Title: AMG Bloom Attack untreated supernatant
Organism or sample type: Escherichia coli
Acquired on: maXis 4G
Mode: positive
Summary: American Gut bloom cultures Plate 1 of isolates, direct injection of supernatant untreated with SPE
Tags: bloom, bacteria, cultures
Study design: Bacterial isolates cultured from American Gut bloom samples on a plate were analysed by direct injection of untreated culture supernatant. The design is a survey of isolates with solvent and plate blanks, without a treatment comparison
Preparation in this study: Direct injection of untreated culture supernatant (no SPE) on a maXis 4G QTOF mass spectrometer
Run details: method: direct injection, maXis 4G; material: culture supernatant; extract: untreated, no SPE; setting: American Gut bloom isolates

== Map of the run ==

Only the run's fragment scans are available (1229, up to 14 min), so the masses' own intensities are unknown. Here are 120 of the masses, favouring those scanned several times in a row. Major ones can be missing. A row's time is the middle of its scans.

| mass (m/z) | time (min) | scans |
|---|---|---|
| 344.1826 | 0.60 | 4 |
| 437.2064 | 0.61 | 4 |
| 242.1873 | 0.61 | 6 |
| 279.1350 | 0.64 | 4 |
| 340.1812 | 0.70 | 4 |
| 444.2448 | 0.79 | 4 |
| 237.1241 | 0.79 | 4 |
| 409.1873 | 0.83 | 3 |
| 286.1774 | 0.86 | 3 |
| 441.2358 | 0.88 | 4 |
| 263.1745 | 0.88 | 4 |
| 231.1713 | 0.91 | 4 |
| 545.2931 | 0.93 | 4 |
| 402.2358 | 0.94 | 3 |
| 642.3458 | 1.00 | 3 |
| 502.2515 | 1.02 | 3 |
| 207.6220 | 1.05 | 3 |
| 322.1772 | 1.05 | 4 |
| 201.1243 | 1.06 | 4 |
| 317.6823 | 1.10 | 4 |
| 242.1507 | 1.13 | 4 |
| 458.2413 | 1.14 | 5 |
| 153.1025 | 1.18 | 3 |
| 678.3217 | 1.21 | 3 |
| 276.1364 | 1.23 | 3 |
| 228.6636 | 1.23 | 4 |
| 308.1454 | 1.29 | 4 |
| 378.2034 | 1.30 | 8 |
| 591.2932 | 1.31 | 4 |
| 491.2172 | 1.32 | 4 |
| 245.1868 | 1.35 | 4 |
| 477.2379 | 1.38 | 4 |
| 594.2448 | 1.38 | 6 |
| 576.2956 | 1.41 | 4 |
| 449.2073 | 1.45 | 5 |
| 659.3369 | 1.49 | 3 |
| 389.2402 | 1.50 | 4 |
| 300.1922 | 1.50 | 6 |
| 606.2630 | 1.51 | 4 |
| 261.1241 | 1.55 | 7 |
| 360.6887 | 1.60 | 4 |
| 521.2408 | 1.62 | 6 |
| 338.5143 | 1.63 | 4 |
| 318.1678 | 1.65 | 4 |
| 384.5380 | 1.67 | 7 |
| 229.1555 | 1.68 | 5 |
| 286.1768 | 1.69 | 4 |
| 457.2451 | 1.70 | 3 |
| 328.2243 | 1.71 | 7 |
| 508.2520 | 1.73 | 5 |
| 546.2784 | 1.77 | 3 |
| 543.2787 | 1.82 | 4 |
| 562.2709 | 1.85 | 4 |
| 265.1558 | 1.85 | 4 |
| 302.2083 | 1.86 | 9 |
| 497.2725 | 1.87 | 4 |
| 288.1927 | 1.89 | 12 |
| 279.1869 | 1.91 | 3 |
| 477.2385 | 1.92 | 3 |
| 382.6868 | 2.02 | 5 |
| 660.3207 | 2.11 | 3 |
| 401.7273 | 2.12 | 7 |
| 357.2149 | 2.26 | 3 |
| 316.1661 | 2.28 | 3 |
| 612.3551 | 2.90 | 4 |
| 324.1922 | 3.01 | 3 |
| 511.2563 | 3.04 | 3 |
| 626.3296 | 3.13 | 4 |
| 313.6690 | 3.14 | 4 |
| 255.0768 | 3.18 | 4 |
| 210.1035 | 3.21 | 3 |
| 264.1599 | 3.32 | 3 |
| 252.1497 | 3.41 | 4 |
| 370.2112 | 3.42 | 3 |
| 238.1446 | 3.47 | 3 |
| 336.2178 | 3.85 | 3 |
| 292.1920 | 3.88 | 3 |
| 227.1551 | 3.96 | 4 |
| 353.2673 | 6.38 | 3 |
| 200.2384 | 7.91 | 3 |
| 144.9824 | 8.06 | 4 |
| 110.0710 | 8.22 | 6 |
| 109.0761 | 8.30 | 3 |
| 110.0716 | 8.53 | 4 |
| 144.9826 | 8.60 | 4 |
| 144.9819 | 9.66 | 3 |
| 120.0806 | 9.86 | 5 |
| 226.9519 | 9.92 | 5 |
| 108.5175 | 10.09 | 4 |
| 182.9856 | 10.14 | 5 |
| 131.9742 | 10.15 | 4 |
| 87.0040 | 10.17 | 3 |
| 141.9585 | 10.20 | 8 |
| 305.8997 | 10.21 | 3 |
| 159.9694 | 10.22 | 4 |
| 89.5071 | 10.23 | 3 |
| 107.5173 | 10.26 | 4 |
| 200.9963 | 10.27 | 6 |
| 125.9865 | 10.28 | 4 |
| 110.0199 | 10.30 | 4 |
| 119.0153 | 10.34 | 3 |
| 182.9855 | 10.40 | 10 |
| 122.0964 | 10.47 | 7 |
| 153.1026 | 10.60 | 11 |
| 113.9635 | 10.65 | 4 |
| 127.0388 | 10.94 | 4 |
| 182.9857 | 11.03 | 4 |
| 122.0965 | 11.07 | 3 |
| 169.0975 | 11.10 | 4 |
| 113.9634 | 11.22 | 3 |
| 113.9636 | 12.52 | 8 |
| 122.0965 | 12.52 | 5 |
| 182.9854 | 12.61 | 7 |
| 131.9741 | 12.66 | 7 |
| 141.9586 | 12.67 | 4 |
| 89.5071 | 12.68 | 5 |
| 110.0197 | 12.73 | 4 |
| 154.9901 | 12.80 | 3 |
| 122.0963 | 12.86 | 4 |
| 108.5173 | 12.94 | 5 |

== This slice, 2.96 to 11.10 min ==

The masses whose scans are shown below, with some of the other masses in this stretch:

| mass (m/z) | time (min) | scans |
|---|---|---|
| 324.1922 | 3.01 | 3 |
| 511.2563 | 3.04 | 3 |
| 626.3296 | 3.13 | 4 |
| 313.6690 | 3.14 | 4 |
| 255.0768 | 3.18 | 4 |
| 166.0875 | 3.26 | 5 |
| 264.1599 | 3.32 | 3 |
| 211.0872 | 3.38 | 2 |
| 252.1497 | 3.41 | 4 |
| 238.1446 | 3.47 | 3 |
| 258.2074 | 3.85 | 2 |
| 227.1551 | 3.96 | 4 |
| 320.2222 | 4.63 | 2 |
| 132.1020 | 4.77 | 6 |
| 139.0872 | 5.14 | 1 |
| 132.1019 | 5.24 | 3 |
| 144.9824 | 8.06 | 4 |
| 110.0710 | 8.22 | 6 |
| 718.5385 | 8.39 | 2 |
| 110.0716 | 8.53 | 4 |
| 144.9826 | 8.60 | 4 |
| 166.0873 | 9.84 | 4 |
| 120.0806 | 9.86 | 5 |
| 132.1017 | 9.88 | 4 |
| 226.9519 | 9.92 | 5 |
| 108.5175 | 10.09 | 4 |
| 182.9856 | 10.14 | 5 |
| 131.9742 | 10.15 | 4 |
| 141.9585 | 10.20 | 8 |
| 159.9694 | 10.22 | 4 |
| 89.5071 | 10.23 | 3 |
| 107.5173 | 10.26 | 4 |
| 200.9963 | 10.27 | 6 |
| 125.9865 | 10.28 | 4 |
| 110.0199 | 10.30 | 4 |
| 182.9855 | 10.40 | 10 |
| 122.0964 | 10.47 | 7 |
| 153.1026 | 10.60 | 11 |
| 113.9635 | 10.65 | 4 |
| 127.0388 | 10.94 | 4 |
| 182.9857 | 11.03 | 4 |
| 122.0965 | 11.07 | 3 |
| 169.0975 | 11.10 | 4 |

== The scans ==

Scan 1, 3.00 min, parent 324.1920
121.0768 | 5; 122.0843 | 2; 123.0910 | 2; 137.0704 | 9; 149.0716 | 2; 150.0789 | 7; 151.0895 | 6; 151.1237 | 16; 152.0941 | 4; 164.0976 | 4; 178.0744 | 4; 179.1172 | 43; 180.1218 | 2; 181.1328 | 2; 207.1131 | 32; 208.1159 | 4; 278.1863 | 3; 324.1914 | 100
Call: Ion C16H26N3O4+, likely [M+H]+ of C16H25N3O4; structure open. Confidence 0.98. Class: Carboxylic acids and derivatives.
Annotated peaks: 121.0768 C7H9N2+; 123.0910 C7H11N2+; 137.0704 C7H9N2O+; 149.0716 C8H9N2O+; 150.0789 C8H10N2O+•; 151.1237 C9H15N2+; 179.1172 C10H15N2O+; 181.1328 C10H17N2O+; 207.1131 C11H15N2O2+; 278.1863 C15H24N3O2+ (CH2O2 lost); 324.1914 precursor

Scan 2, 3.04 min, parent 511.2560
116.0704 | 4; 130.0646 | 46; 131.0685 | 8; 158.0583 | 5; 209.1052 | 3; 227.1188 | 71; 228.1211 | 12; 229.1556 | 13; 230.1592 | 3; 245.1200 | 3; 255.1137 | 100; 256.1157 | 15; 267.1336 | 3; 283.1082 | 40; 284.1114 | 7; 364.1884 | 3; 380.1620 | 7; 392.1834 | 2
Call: Ion C27H35N4O6+, likely [M+H]+ of C27H34N4O6; structure open. Confidence 0.95.
Annotated peaks: 130.0646 C9H8N+; 227.1188 C14H15N2O+; 229.1556 C11H21N2O3+; 255.1137 C15H15N2O2+; 283.1082 C16H15N2O3+

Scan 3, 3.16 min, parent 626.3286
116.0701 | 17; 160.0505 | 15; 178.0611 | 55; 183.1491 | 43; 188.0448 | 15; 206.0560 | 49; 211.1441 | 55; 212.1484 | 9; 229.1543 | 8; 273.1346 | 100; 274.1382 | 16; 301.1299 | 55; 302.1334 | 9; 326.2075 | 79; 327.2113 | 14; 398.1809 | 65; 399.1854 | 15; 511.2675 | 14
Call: Ion C31H44N7O7+, likely [M+H]+ of C31H43N7O7; structure open. Confidence 0.96. Class: Carboxylic acids and derivatives.
Annotated peaks: 116.0701 C5H10NO2+; 160.0505 C8H6N3O+; 178.0611 C8H8N3O2+; 183.1491 C10H19N2O+; 188.0448 C9H6N3O2+; 206.0560 C9H8N3O3+; 211.1441 C11H19N2O2+; 229.1543 C11H21N2O3+; 398.1809 C20H24N5O4+

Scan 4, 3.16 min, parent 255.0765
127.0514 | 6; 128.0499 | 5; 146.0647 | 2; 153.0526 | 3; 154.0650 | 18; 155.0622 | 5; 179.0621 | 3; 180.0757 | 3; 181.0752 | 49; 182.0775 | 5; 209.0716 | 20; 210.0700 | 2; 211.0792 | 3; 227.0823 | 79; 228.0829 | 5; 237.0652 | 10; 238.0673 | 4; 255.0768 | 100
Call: Ion C14H11N2O3+, likely [M+H]+ of C14H10N2O3; structure open. Confidence 0.96.
Candidates for C14H10N2O3 [M+H]+, with the chance of each: 9H-Pyrido(3,4-b)indole-3-carboxylic acid, 1-acetyl-, CC(=O)c1nc(C(=O)O)cc2c1[nH]c1ccccc12, p=0.15; O=C(O)c1cc2c([nH]c3ccccc32)c(C=CO)n1 (in silico), p=0.10; none of these, p=0.75
Annotated peaks: 128.0499 C9H6N+; 154.0650 C11H8N+; 181.0752 C12H9N2+ (C2H2O3 lost); 209.0716 C13H9N2O+ (CH2O2 lost); 227.0823 C13H11N2O2+ (CO lost); 237.0652 C14H9N2O2+ (H2O lost); 255.0768 precursor

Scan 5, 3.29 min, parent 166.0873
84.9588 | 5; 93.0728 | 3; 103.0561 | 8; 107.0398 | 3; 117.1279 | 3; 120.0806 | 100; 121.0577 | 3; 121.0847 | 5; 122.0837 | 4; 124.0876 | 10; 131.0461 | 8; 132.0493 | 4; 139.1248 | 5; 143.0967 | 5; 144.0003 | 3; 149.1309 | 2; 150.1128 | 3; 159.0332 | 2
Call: Ion C9H12NO2+, likely [M+H]+ of C9H11NO2; structure open. Confidence 1.00.
Candidates, with the chance of each: Cinnamic acid, O=C(O)C=Cc1ccccc1 as [M+NH4]+, p=0.17; Phenylalanine, NC(Cc1ccccc1)C(=O)O as [M+H]+, p=0.11; none of these, p=0.72
Annotated peaks: 120.0806 C8H10N+ (CH2O2 lost)

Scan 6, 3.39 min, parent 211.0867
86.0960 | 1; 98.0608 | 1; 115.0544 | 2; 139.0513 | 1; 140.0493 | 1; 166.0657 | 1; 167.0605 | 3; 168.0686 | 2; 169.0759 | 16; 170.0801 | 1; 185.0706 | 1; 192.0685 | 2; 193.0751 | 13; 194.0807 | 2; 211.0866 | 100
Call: Level 2: 1-acetyl beta carboline | C13H10N2O | [M+H]+ | CC(=O)c1nccc2c1[nH]c1ccccc12 Stereochemistry is not determined. Compound class: Alkaloids and derivatives / Harmala alkaloids.
Annotated peaks: 166.0657 C12H8N+ (CH3NO lost); 167.0605 C11H7N2+ (C2H4O lost); 169.0759 C11H9N2+ (C2H2O lost); 185.0706 C11H9N2O+ (C2H2 lost); 192.0685 C13H8N2+•; 193.0751 C13H9N2+ (H2O lost); 211.0866 precursor

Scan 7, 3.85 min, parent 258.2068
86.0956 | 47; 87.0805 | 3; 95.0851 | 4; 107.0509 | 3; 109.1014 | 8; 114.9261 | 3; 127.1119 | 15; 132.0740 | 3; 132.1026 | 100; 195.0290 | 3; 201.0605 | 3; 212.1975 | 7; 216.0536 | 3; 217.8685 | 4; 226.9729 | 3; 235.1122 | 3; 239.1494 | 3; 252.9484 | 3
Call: Ion C14H28NO3+, likely [M+H]+ of C14H27NO3; structure open. Confidence 0.96. Class: Carboxylic acids and derivatives.
Candidates for C14H27NO3 [M+H]+, with the chance of each: Leu-C8:0, CCCCCCCC(=O)NC(CC(C)C)C(=O)O, p=0.14; 3-methyl-2-(octanoylamino)pentanoic acid, CCCCCCCC(=O)NC(C(=O)O)C(C)CC (in silico), p=0.06; none of these, p=0.80
Annotated peaks: 86.0956 C5H12N+; 109.1014 C8H13+; 127.1119 C8H15O+; 132.1026 C6H14NO2+

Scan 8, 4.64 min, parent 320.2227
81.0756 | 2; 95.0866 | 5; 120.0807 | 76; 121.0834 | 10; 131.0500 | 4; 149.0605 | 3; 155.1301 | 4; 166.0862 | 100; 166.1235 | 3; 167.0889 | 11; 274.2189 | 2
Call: C19H29NO3, seen as [M+H]+. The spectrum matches Phe-C10:0, CCCCCCCCCC(=O)NC(Cc1ccccc1)C(=O)O (MSI level 2).
Annotated peaks: 120.0807 C8H10N+ phenylalanine immonium; 131.0500 C9H7O+; 149.0605 C9H9O2+ (piece *C(Cc1ccccc1)C(=O)O); 166.0862 C9H12NO2+ (piece *NC(Cc1ccccc1)C(=O)O)

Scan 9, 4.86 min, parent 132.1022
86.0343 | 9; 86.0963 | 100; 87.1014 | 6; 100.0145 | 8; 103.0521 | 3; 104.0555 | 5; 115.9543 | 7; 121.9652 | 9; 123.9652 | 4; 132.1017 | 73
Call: Ion C6H14NO2+, likely [M+H]+ of C6H13NO2; structure open. Confidence 0.95. Class: Carboxylic acids and derivatives.
Candidates for C6H13NO2 [M+H]+, with the chance of each: Leucine, CC(C)CC(N)C(=O)O, p=0.19; Isoleucine, CCC(C)C(N)C(=O)O, p=0.13; none of these, p=0.68
Annotated peaks: 86.0963 C5H12N+ (CH2O2 lost); 132.1017 precursor

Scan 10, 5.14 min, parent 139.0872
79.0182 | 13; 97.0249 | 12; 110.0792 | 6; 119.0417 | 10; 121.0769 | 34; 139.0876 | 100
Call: Ion C7H11N2O+, likely [M+H]+ of C7H10N2O; structure open. Confidence 0.92.
Candidates for C7H10N2O [M+H]+, with the chance of each: (5-cyclopropyl-1H-imidazol-2-yl)methanol, OCc1ncc(C2CC2)[nH]1, p=0.16; (2-cyclopropyl-1H-imidazol-5-yl)methanol, OCc1cnc(C2CC2)[nH]1, p=0.05; none of these, p=0.79
Annotated peaks: 79.0182 C5H3O+ (C2H8N2 lost); 121.0769 C7H9N2+ (H2O lost); 139.0876 precursor

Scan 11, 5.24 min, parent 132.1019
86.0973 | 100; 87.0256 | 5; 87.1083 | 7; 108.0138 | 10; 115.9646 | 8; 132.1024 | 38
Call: Ion C6H14NO2+, likely [M+H]+ of C6H13NO2; structure open. Confidence 0.97. Class: Carboxylic acids and derivatives.
Annotated peaks: 86.0973 C5H12N+ (CH2O2 lost); 132.1024 precursor

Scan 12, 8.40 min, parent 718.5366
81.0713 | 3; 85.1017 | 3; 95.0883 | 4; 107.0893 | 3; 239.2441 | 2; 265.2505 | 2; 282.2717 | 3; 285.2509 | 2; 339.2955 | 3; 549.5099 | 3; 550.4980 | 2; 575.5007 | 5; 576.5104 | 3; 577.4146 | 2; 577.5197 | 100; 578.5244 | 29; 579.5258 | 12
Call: phosphatidylethanolamine; PE 34:1; C39H76NO8P; [M+H]+.
Annotated peaks: 575.5007 C37H67O4+; 577.5197 C37H69O4+

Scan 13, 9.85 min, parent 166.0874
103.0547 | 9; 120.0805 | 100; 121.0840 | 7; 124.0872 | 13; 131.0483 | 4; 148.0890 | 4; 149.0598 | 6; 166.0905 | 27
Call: Putatively Phenylalanine (C9H11NO2, [M+H]+): NC(Cc1ccccc1)C(=O)O. (Organic acids and derivatives / Carboxylic acids and derivatives).
Annotated peaks: 103.0547 C8H7+ (CH5NO2 lost); 120.0805 C8H10N+ (CH2O2 lost); 131.0483 C9H7O+ (H2O + NH3 lost); 149.0598 C9H9O2+ (NH3 lost)

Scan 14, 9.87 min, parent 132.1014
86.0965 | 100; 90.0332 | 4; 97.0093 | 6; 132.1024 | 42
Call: Tentative composition C6H14NO2+. Confidence 0.83. Class: Carboxylic acids and derivatives.
Candidates for C6H13NO2 [M+H]+, with the chance of each: Isoleucine, CCC(C)C(N)C(=O)O, p=0.14; none of these, p=0.86
Annotated peaks: 86.0965 C5H12N+ (CH2O2 lost); 132.1024 precursor

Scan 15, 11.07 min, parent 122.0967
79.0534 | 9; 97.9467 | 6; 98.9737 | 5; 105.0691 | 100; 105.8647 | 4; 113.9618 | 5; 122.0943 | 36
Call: The ion is C8H12N+. Confidence 0.99. Class: Benzene and substituted derivatives.
Annotated peaks: 79.0534 C6H7+ (C2H5N lost); 105.0691 C8H9+ (NH3 lost)

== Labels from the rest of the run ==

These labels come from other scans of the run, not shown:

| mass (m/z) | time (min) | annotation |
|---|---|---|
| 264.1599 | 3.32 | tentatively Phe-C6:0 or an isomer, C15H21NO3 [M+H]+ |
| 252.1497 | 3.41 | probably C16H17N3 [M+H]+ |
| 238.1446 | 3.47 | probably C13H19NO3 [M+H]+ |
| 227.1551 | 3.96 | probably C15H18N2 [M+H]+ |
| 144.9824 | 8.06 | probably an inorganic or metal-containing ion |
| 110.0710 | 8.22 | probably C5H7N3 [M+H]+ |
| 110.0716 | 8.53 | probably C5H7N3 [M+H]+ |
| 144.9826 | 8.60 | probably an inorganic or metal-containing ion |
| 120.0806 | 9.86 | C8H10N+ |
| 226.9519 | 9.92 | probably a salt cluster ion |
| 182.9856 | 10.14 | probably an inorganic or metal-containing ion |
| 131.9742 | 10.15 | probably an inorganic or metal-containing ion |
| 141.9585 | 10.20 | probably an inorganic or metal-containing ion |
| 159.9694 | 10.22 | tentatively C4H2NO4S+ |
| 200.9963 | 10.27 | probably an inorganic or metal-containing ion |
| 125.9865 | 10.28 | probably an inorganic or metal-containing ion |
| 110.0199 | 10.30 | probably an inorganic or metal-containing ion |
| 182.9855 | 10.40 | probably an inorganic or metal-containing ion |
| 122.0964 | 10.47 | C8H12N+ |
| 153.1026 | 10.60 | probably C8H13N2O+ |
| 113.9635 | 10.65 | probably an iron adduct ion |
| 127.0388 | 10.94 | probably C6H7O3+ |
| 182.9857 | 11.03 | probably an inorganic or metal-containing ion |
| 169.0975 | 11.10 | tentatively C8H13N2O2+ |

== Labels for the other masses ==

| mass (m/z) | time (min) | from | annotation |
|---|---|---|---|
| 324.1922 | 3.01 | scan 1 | probably C16H25N3O4 [M+H]+ |
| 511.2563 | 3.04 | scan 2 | probably C27H34N4O6 [M+H]+ |
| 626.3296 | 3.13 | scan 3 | probably C31H43N7O7 [M+H]+ |
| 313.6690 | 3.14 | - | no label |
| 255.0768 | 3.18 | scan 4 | probably C14H10N2O3 [M+H]+ |
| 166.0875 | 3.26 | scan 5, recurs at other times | probably C9H11NO2 [M+H]+ (perhaps background, or a peak's tail) |
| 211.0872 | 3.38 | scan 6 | putatively 1-acetyl beta carboline, C13H10N2O [M+H]+ |
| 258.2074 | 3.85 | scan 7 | probably C14H27NO3 [M+H]+ |
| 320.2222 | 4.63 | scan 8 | putatively Phe-C10:0, C19H29NO3 [M+H]+ |
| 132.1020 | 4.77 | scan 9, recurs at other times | probably C6H13NO2 [M+H]+ (perhaps background, or a peak's tail) |
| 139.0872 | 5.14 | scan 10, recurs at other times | probably C7H10N2O [M+H]+ (perhaps background, or a peak's tail) |
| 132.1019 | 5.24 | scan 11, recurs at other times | probably C6H13NO2 [M+H]+ (perhaps background, or a peak's tail) |
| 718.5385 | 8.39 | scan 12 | PE 34:1, C39H76NO8P [M+H]+ |
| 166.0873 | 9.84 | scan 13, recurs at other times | putatively Phenylalanine, C9H11NO2 [M+H]+ (perhaps background, or a peak's tail) |
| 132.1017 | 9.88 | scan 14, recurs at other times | tentatively C6H14NO2+ (perhaps background, or a peak's tail) |
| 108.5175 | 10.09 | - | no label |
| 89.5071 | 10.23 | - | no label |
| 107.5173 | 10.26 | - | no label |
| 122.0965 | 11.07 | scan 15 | C8H12N+ |